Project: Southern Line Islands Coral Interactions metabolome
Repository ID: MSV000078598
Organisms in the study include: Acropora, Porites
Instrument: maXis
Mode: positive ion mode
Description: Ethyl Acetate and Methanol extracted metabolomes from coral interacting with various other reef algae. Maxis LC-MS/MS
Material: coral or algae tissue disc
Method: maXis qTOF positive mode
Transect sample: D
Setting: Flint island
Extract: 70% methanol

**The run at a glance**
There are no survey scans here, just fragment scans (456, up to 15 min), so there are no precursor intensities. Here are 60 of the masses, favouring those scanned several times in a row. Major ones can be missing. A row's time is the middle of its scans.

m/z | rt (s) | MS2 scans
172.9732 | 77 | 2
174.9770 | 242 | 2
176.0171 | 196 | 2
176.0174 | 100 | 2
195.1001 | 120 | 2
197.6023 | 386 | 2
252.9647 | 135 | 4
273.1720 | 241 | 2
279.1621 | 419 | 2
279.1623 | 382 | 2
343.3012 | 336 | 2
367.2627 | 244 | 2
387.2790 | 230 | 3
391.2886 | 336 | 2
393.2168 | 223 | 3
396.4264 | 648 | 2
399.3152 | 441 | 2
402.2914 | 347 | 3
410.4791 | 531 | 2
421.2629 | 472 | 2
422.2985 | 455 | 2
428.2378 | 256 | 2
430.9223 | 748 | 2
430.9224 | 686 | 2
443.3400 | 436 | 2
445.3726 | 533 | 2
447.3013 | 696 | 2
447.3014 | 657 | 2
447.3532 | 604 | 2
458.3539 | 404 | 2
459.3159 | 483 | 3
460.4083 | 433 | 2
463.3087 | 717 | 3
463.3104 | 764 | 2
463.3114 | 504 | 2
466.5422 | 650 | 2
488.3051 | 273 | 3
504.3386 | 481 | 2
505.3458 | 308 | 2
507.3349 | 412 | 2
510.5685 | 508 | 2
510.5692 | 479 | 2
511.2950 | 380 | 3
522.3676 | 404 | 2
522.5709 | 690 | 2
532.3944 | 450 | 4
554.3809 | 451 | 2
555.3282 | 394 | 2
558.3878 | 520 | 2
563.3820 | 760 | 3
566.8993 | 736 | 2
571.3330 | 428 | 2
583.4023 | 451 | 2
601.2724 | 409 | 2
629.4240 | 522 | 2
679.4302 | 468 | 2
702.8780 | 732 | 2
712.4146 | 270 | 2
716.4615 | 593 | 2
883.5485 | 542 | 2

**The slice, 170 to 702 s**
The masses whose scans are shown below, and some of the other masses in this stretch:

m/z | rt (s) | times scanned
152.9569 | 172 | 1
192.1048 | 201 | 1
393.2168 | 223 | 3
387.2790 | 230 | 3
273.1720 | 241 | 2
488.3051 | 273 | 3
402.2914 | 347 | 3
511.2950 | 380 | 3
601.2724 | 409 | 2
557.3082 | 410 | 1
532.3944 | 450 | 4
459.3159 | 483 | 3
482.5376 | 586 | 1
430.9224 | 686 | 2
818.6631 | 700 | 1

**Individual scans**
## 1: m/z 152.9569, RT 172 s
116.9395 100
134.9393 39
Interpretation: Best ion formula, uncertain: C3H6BrO2+. This scan alone may not settle the call.

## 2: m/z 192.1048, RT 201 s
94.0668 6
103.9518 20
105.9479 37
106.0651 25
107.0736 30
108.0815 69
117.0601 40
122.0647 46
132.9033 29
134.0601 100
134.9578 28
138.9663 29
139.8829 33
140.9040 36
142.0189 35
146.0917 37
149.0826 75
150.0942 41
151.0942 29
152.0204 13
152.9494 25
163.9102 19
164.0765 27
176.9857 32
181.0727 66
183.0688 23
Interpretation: Best ion formula, uncertain: C11H14NO2+. This scan alone may not settle the call. Some main peaks are unassigned, so the spectrum may be mixed.

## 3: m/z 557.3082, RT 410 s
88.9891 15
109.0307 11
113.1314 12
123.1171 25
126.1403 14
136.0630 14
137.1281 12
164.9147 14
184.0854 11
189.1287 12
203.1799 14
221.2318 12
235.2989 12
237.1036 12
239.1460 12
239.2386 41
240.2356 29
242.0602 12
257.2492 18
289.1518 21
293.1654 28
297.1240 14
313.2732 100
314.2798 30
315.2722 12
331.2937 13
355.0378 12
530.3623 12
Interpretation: Best ion formula, uncertain: C25H49O11S+. Another ion of the same compound would help confirm this. (p = 0.54).
Peaks: 315.2722: C19H39OS+; 313.2732: C19H37O3+; 257.2492: C16H33O2+; 239.2386: C16H31O+; 239.1460: C14H23OS+; 203.1799: C15H23+; 123.1171: C9H15+; 113.1314: C8H17+; 109.0307: C3H9O2S+

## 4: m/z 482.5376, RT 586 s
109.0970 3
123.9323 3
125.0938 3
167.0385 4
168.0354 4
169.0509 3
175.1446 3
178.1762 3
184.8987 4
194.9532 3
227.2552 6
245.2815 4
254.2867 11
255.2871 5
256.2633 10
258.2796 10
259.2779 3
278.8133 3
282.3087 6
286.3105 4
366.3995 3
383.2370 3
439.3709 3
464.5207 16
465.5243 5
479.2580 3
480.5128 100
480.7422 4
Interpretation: Best ion formula, uncertain: C32H68NO+. This scan alone may not settle the call.

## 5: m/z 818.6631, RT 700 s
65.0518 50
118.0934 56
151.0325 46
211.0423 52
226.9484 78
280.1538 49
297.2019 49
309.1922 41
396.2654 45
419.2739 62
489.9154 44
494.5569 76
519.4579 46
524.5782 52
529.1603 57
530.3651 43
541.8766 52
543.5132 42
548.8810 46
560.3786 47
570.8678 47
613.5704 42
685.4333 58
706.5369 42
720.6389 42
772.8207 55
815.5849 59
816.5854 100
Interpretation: Best ion formula, uncertain: C46H93NO8P+.

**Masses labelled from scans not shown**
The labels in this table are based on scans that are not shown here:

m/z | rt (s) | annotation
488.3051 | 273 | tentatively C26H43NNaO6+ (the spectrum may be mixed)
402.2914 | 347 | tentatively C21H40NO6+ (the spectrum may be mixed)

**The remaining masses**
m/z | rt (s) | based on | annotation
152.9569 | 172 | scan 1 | tentatively C3H6BrO2+
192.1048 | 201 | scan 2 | tentatively C11H14NO2+ (the spectrum may be mixed)
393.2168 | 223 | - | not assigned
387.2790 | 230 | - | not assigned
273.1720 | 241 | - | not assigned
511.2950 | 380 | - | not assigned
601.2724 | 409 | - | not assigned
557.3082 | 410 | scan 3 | tentatively C25H49O11S+
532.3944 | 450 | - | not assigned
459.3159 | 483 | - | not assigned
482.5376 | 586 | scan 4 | tentatively C32H68NO+
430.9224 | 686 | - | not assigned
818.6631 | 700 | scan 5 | tentatively C46H93NO8P+